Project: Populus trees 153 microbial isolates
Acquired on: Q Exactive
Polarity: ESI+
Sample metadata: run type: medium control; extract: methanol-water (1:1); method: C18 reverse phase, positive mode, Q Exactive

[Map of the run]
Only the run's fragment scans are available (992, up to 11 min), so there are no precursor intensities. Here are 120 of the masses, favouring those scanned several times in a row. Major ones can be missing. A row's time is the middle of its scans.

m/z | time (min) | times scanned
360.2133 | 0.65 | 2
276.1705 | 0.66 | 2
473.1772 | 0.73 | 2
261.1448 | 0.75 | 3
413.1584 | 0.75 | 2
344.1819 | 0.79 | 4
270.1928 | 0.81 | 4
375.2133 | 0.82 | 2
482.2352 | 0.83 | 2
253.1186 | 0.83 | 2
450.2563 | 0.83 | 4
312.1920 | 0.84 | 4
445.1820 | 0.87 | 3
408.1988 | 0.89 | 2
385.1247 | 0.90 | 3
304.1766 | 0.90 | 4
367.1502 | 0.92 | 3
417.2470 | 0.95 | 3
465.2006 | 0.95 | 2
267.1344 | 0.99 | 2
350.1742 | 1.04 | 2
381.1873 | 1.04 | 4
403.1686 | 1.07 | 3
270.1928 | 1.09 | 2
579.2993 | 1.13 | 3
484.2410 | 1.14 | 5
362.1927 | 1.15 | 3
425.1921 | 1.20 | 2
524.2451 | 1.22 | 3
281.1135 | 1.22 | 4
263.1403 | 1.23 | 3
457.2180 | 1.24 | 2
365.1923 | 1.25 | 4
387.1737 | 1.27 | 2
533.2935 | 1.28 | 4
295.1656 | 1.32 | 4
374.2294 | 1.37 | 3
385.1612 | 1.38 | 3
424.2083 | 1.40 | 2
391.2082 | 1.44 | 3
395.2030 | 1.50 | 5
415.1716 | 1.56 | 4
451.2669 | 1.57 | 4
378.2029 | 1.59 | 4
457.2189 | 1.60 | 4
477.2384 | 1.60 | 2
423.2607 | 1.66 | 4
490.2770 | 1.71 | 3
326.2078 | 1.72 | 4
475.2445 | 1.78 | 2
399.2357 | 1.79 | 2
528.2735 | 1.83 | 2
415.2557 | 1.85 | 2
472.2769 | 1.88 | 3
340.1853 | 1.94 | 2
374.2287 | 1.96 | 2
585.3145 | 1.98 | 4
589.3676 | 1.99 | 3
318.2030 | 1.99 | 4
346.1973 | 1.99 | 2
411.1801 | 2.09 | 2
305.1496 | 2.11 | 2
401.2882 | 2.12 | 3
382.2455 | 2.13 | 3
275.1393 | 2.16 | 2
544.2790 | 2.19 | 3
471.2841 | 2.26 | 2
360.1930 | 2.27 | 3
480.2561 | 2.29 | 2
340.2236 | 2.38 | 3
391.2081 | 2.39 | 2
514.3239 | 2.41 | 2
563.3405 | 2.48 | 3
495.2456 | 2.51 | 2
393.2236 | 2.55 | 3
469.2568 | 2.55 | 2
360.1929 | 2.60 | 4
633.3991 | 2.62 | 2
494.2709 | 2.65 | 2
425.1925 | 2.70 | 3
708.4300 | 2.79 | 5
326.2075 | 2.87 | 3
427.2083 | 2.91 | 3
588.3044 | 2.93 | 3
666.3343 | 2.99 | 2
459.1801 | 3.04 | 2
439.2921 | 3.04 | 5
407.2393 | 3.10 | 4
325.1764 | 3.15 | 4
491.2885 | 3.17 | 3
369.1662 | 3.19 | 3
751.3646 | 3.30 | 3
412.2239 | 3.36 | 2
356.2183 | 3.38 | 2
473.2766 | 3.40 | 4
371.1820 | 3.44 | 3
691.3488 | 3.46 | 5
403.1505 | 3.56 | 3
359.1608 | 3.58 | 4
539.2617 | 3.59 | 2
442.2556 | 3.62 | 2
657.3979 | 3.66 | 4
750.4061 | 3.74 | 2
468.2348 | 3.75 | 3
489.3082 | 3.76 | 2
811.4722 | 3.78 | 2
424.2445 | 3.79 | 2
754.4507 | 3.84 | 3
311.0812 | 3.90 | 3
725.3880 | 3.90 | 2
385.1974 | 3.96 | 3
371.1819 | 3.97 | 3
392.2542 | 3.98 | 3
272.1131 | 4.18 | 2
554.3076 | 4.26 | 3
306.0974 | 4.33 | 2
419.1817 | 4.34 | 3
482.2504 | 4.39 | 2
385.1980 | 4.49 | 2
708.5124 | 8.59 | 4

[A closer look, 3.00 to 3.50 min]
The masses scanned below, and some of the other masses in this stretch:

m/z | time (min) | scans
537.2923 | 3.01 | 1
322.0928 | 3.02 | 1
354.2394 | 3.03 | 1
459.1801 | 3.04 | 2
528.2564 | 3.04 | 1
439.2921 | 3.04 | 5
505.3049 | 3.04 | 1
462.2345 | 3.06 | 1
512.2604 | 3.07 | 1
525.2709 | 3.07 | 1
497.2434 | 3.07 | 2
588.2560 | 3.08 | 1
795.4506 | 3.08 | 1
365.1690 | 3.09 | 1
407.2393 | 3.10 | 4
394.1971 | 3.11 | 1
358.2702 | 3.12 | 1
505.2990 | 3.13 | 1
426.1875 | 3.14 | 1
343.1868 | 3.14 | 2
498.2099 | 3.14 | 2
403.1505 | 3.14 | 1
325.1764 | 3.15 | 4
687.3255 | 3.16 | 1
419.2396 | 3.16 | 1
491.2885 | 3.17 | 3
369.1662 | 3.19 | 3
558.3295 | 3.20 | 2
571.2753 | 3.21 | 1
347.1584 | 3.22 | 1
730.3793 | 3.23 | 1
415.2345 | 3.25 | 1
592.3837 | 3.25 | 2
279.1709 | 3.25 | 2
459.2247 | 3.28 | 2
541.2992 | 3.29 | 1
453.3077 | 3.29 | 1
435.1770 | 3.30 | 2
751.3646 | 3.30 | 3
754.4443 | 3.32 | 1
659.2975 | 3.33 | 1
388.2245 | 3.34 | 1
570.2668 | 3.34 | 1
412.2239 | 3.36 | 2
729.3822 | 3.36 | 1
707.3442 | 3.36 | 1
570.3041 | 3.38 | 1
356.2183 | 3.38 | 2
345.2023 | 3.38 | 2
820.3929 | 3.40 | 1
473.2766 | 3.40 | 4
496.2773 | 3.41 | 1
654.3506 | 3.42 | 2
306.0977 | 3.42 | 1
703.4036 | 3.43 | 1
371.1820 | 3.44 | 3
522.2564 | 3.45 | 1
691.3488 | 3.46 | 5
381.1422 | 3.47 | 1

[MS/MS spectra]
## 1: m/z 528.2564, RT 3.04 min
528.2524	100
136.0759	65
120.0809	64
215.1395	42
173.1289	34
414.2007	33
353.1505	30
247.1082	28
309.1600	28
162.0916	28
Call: Low-mass fragments fit 173.1289 C8H17N2O2+, 136.0759 C8H10NO+. Commonly read as 136.0759 (tyrosine immonium), though other structures fit. Formula: undetermined. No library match.

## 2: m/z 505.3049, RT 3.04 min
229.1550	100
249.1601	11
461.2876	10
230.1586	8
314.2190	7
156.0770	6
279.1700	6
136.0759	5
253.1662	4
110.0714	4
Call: Low-mass fragments fit 156.0770 C6H10N3O2+, 136.0759 C8H10NO+. Formula: undetermined. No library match.

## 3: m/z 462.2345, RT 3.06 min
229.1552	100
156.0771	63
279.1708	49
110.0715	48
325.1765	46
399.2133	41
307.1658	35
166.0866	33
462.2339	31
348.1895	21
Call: Low-mass fragments fit 166.0866 C9H12NO2+, 156.0771 C6H10N3O2+, 110.0715 C5H8N3+. Commonly read as 110.0715 (histidine immonium), though other structures fit. Candidate ion formulas, none certain: C22H32N5O6+ 0.44. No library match.

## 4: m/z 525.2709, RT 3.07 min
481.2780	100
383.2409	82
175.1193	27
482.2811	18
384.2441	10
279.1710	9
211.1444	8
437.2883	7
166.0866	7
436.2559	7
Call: Composition C28H37N4O6+; not identified further. This scan alone may not settle the call.

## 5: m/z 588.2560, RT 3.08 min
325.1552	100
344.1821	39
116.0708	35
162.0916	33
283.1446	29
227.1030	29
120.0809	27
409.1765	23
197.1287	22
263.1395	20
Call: Low-mass fragments fit 116.0708 C5H10NO2+. Candidate ion formulas, none certain: C29H38N3O10+ 0.12. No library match.

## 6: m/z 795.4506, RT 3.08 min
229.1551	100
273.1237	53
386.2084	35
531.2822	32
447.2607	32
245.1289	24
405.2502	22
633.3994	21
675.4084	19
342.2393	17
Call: Neutral losses: C6H10O5 to 633.3994. Formula: undetermined. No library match.

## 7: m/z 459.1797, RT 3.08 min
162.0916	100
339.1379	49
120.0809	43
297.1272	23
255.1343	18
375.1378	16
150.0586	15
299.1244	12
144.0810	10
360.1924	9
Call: C20H31N2O8S+; most likely C20H30N2O8S as [M+H]+. No structure assigned. Estimated probability 0.88.
Annotated peaks:
144.0810: C10H10N+
150.0586: C5H12NO2S+
162.0916: C10H12NO+
255.1343: C12H19N2O4+
297.1272: C14H21N2O3S+ (loss of C6H10O5)
299.1244: C13H19N2O6+ (loss of C7H12O2S)
339.1379: C16H23N2O4S+ (loss of C4H8O4)
375.1378: C19H23N2O4S+

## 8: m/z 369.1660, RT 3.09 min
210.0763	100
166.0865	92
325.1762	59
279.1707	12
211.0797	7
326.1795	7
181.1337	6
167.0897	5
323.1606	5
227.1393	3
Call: C17H25N2O7+; most likely C17H24N2O7 as [M+H]+. No structure assigned. Estimated probability 0.88. Likely class: Carboxylic acids and derivatives.
Annotated peaks:
166.0865: C9H12NO2+
181.1337: C10H17N2O+ (loss of C7H8O6)
210.0763: C10H12NO4+ (loss of C7H13NO3)
279.1707: C15H23N2O3+ (loss of C2H2O4)
323.1606: C16H23N2O5+ (loss of CH2O2)
325.1762: C16H25N2O5+ (loss of CO2)

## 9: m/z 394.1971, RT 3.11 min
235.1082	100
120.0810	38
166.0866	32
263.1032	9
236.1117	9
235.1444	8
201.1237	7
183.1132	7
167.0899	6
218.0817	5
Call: C19H28N3O6+; most likely C19H27N3O6 as [M+H]+. No structure assigned. Estimated probability 0.99.
Possible structures for C19H27N3O6 [M+H]+ (probability):
Asp-Phe-Leu, CC(C)CC(NC(=O)C(Cc1ccccc1)NC(=O)C(N)CC(=O)O)C(=O)O (11%)
Asp-Phe-Ile, CCC(C)C(NC(=O)C(Cc1ccccc1)NC(=O)C(N)CC(=O)O)C(=O)O (8%)
something else (81%)
Annotated peaks:
166.0866: C9H12NO2+
183.1132: C9H15N2O2+
201.1237: C9H17N2O3+ (loss of C10H11NO3)
218.0817: C12H12NO3+ (loss of C7H16N2O3)
235.1082: C12H15N2O3+ (loss of C7H13NO3)
235.1444: C13H19N2O2+ (loss of C6H9NO4)
263.1032: C13H15N2O4+ (loss of C6H13NO2)

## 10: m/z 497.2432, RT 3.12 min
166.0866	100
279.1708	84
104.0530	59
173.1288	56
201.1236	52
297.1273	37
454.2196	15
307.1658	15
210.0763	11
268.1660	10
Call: C23H37N4O6S+; most likely C23H36N4O6S as [M+H]+. No structure assigned. This scan alone may not settle the call. Estimated probability 0.85.
Annotated peaks:
104.0530: C4H10NS+
166.0866: C9H12NO2+
173.1288: C8H17N2O2+
201.1236: C9H17N2O3+
210.0763: C10H12NO4+
268.1660: C13H22N3O3+
279.1708: C15H23N2O3+
297.1273: C14H21N2O3S+
307.1658: C16H23N2O4+ (loss of C7H14N2O2S)

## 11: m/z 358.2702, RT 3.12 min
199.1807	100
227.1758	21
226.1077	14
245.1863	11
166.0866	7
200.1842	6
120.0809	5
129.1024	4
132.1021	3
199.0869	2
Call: C18H36N3O4+; most likely C18H35N3O4 as [M+H]+. No structure assigned. Estimated probability 0.97.
Possible structures for C18H35N3O4 [M+H]+ (probability):
Leu-leu-leu, CC(C)CC(N)C(=O)NC(CC(C)C)C(=O)NC(CC(C)C)C(=O)O (17%)
Ile-Ile-Ile, CCC(C)C(N)C(=O)NC(C(=O)NC(C(=O)O)C(C)CC)C(C)CC (3%)
something else (80%)
Annotated peaks:
166.0866: C9H12NO2+
199.1807: C11H23N2O+ (loss of C7H13NO3)
227.1758: C12H23N2O2+ (loss of C6H13NO2)
245.1863: C12H25N2O3+ (loss of C6H11NO)

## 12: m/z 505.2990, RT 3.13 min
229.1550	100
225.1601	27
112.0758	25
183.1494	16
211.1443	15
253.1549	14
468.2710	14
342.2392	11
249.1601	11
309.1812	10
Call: Low-mass fragments fit 112.0758 C6H10NO+. Formula: undetermined. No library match.

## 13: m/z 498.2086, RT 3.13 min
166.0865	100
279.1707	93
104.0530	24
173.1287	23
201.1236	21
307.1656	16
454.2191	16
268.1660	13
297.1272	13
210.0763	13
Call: Neutral losses: CO2 to 454.2191. Low-mass fragments fit 173.1287 C8H17N2O2+. Formula: undetermined. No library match.

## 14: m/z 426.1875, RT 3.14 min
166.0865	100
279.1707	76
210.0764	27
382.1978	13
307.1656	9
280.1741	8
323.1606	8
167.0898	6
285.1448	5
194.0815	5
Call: Ion formula probably C19H28N3O8+. Estimated probability 0.55.
Annotated peaks:
166.0865: C9H12NO2+
194.0815: C10H12NO3+
210.0764: C10H12NO4+
279.1707: C15H23N2O3+ (loss of C4H5NO5)
285.1448: C13H21N2O5+ (loss of C6H7NO3)
307.1656: C16H23N2O4+ (loss of C3H5NO4)
323.1606: C16H23N2O5+ (loss of C3H5NO3)
382.1978: C18H28N3O6+ (loss of CO2)

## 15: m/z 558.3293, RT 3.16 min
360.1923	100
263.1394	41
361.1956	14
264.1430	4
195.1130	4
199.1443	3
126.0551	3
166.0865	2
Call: [M+H]+ of C29H43N5O6; probably CC(C)C(N)C(=O)NC(C(=O)N1CCCC1C(=O)N1CCCC1C(=O)NC(Cc1ccccc1)C(=O)O)C(C)C or a near isomer. Estimated probability 0.78. Likely class: Polypeptides.
Annotated peaks:
263.1394: C14H19N2O3+
360.1923: C19H26N3O4+ (loss of C10H18N2O2)

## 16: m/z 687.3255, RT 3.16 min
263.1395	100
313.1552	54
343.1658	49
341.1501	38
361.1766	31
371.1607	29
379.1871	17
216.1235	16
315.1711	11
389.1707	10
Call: C34H47N4O11+; most likely C34H46N4O11 as [M+H]+. No structure assigned. Estimated probability 0.87. Likely class: Carboxylic acids and derivatives.
Annotated peaks:
216.1235: C10H18NO4+
263.1395: C14H19N2O3+
313.1552: C18H21N2O3+
315.1711: C18H23N2O3+
341.1501: C19H21N2O4+
343.1658: C19H23N2O4+
361.1766: C19H25N2O5+
371.1607: C20H23N2O5+
379.1871: C19H27N2O6+
389.1707: C20H25N2O6+

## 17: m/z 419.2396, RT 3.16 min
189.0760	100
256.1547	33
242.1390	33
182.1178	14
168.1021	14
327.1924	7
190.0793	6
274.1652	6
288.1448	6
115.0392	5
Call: Ion formula probably C19H35N2O8+. Estimated probability 0.65.
Annotated peaks:
115.0392: C5H7O3+
168.1021: C9H14NO2+
182.1178: C10H16NO2+
189.0760: C8H13O5+
242.1390: C12H20NO4+ (loss of C7H15NO4)
256.1547: C13H22NO4+ (loss of C6H13NO4)
274.1652: C13H24NO5+ (loss of C6H11NO3)
288.1448: C13H22NO6+ (loss of C6H13NO2)
327.1924: C16H27N2O5+ (loss of C3H8O3)

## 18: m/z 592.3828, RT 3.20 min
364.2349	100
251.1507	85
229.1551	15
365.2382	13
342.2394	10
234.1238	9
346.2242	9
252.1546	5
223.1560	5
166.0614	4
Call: Tentatively CCC(C)C(NC(=O)C1CCCN1C(=O)C(Cc1cnc[nH]1)NC(=O)C(CC(C)C)NC(=O)C(N)CC(C)C)C(=O)O or a related isomer (C29H49N7O6, [M+H]+). Estimated probability 0.52. Likely class: Polypeptides.
Annotated peaks:
166.0614: C7H8N3O2+
223.1560: C11H19N4O+
229.1551: C11H21N2O3+
234.1238: C12H16N3O2+
251.1507: C12H19N4O2+
346.2242: C18H28N5O2+
364.2349: C18H30N5O3+

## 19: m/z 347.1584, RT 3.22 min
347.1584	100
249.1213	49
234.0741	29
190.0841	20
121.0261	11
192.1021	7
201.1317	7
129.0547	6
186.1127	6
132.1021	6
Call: C16H24N2NaO5+; most likely C16H24N2O5 as [M+Na]+. No structure assigned. Estimated probability 0.86.
Annotated peaks:
121.0261: C5H6NaO2+
129.0547: C6H9O3+
132.1021: C6H14NO2+
186.1127: C9H16NO3+ (loss of C7H8NNaO2)
190.0841: C9H13NNaO2+ (loss of C7H11NO3)
192.1021: C11H14NO2+ (loss of C5H10NNaO3)
234.0741: C10H13NNaO4+ (loss of C6H11NO)
249.1213: C11H18N2NaO3+ (loss of C5H6O2)
347.1584: C16H24N2NaO5+ (precursor)

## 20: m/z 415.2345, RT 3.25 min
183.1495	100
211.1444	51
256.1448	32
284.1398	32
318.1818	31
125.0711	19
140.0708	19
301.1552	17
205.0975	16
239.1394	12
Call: Tentatively CC(C)CC(NC(=O)C1CCCN1)C(=O)NC(Cc1c[nH]c2ccccc12)C(=O)O or a related isomer (C22H30N4O4, [M+H]+). Estimated probability 0.51.
Annotated peaks:
125.0711: C6H9N2O+
140.0708: C7H10NO2+
183.1495: C10H19N2O+
205.0975: C11H13N2O2+
211.1444: C11H19N2O2+
239.1394: C12H19N2O3+ (loss of C10H12N2O)
256.1448: C15H18N3O+ (loss of C7H13NO3)
284.1398: C16H18N3O2+ (loss of C6H13NO2)
301.1552: C17H21N2O3+ (loss of C5H10N2O)
318.1818: C17H24N3O3+ (loss of C5H7NO)

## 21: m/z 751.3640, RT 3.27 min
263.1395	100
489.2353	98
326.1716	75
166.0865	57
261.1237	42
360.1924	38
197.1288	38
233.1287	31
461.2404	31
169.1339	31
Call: Tentatively CC(C)C(NC(=O)C1CCCN1C(=O)C(N)Cc1ccc(O)cc1)C(=O)NC(CCC(=O)O)C(=O)N1CCCC1C(=O)NC(Cc1ccccc1)C(=O)O or a related isomer (C38H50N6O10, [M+H]+). Estimated probability 0.69. Likely class: Carboxylic acids and derivatives. This scan alone may not settle the call.
Annotated peaks:
166.0865: C9H12NO2+
169.1339: C9H17N2O+
197.1288: C10H17N2O2+
233.1287: C13H17N2O2+
261.1237: C14H17N2O3+
263.1395: C14H19N2O3+
326.1716: C15H24N3O5+
360.1924: C19H26N3O4+
489.2353: C24H33N4O7+

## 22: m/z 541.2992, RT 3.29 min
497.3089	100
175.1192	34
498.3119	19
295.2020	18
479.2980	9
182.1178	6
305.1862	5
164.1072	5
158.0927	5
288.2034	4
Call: Neutral losses: CO2 to 497.3089. Low-mass fragments fit 164.1072 C10H14NO+. Formula: undetermined. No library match.

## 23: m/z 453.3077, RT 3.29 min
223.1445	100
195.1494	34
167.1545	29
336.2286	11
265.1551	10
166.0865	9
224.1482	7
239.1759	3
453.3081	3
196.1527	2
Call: C23H41N4O5+; most likely C23H40N4O5 as [M+H]+. No structure assigned. Estimated probability 0.73.
Annotated peaks:
166.0865: C9H12NO2+
167.1545: C10H19N2+
195.1494: C11H19N2O+
223.1445: C12H19N2O2+
265.1551: C14H21N2O3+ (loss of C9H20N2O2)
336.2286: C18H30N3O3+ (loss of C5H11NO2)
453.3081: C23H41N4O5+ (precursor)

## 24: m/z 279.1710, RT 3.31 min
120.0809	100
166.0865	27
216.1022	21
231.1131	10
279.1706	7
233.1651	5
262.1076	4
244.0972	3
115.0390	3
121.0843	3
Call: Tentatively H-Leu-Phe-OH, CC(C)CC(N)C(=O)NC(Cc1ccccc1)C(=O)O or a related isomer (C15H22N2O3, [M+H]+). Estimated probability 0.55. Likely class: Carboxylic acids and derivatives.
Annotated peaks:
166.0865: C9H12NO2+ (loss of C6H11NO)
216.1022: C13H14NO2+
231.1131: C13H15N2O2+
233.1651: C14H21N2O+ (loss of CH2O2)
279.1706: C15H23N2O3+ (precursor)

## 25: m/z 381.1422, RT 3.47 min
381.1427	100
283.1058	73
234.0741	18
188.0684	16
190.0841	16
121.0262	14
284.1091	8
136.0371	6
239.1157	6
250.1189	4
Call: C19H22N2NaO5+; most likely C19H22N2O5 as [M+Na]+. No structure assigned. Estimated probability 0.90. Likely class: Carboxylic acids and derivatives.
Annotated peaks:
121.0262: C5H6NaO2+
136.0371: C5H7NNaO2+
188.0684: C9H11NNaO2+ (loss of C10H11NO3)
190.0841: C9H13NNaO2+ (loss of C10H9NO3)
234.0741: C10H13NNaO4+ (loss of C9H9NO)
239.1157: C13H16N2NaO+ (loss of C6H6O4)
283.1058: C14H16N2NaO3+ (loss of C5H6O2)
381.1427: C19H22N2NaO5+ (precursor)

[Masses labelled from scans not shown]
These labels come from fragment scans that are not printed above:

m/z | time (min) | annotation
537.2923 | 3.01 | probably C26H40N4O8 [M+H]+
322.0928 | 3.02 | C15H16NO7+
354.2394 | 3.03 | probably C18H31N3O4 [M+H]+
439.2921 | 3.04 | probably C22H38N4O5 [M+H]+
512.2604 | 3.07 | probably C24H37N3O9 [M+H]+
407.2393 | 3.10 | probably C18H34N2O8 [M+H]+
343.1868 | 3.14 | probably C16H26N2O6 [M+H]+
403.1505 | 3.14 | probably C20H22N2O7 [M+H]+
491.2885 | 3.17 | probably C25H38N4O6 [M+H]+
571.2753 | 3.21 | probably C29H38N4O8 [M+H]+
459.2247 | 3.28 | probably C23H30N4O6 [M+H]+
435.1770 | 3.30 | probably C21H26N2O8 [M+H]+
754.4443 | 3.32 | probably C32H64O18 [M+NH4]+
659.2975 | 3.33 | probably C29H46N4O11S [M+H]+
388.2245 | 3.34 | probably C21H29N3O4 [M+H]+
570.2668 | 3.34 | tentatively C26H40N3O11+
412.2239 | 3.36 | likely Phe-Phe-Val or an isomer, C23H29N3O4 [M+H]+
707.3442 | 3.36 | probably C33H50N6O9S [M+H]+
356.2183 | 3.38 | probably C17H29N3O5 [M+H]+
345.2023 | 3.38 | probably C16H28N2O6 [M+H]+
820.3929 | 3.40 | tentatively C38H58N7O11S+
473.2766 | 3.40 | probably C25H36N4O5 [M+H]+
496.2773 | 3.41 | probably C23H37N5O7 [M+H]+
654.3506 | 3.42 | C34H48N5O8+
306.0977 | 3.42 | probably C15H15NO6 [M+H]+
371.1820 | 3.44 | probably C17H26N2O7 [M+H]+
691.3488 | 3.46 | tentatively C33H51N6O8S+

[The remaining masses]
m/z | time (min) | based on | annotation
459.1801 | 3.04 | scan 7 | probably C20H30N2O8S [M+H]+
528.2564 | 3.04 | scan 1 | not assigned
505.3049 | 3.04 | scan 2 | not assigned
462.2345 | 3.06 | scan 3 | not assigned
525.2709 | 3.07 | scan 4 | probably C28H37N4O6+
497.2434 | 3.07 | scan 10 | probably C23H36N4O6S [M+H]+
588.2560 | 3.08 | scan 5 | not assigned
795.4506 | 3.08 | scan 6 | not assigned
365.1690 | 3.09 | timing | probably [M+Na]+ of the molecule that gives 343.1868 (C16H26N2O6)
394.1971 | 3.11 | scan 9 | probably C19H27N3O6 [M+H]+
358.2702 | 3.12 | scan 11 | probably C18H35N3O4 [M+H]+
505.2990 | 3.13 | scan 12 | not assigned
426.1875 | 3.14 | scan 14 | tentatively C19H28N3O8+
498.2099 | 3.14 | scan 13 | not assigned
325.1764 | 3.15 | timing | probably [M+H]+ of the molecule that gives 347.1584 (C16H24N2O5)
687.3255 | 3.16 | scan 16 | probably C34H46N4O11 [M+H]+
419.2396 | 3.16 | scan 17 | tentatively C19H35N2O8+
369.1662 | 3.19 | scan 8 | probably C17H24N2O7 [M+H]+
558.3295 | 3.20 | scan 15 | likely CC(C)C(N)C(=O)NC(C(=O)N1CCCC1C(=O)N1CCCC1C(=O)NC(Cc1ccccc1)C(=O)O)C(C)C or an isomer, C29H43N5O6 [M+H]+
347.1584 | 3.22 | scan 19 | probably C16H24N2O5 [M+Na]+
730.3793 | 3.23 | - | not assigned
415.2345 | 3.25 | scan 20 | tentatively CC(C)CC(NC(=O)C1CCCN1)C(=O)NC(Cc1c[nH]c2ccccc12)C(=O)O or an isomer, C22H30N4O4 [M+H]+
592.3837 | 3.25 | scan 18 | tentatively CCC(C)C(NC(=O)C1CCCN1C(=O)C(Cc1cnc[nH]1)NC(=O)C(CC(C)C)NC(=O)C(N)CC(C)C)C(=O)O or an isomer, C29H49N7O6 [M+H]+
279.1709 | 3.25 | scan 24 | tentatively H-Leu-Phe-OH or an isomer, C15H22N2O3 [M+H]+
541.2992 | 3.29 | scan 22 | not assigned
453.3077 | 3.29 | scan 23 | probably C23H40N4O5 [M+H]+
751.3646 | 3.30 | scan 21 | tentatively CC(C)C(NC(=O)C1CCCN1C(=O)C(N)Cc1ccc(O)cc1)C(=O)NC(CCC(=O)O)C(=O)N1CCCC1C(=O)NC(Cc1ccccc1)C(=O)O or an isomer, C38H50N6O10 [M+H]+
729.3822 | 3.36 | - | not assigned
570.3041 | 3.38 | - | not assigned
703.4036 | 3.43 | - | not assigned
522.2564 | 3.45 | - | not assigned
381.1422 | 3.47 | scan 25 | probably C19H22N2O5 [M+Na]+

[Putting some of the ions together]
- At 3.14 min, 2 masses probably come from one molecule, C16H26N2O6: 343.1868 [M+H]+ and 365.1690 [M+Na]+.
- At 3.22 min, 2 masses probably come from one molecule, C16H24N2O5: 347.1584 [M+Na]+ and 325.1764 [M+H]+.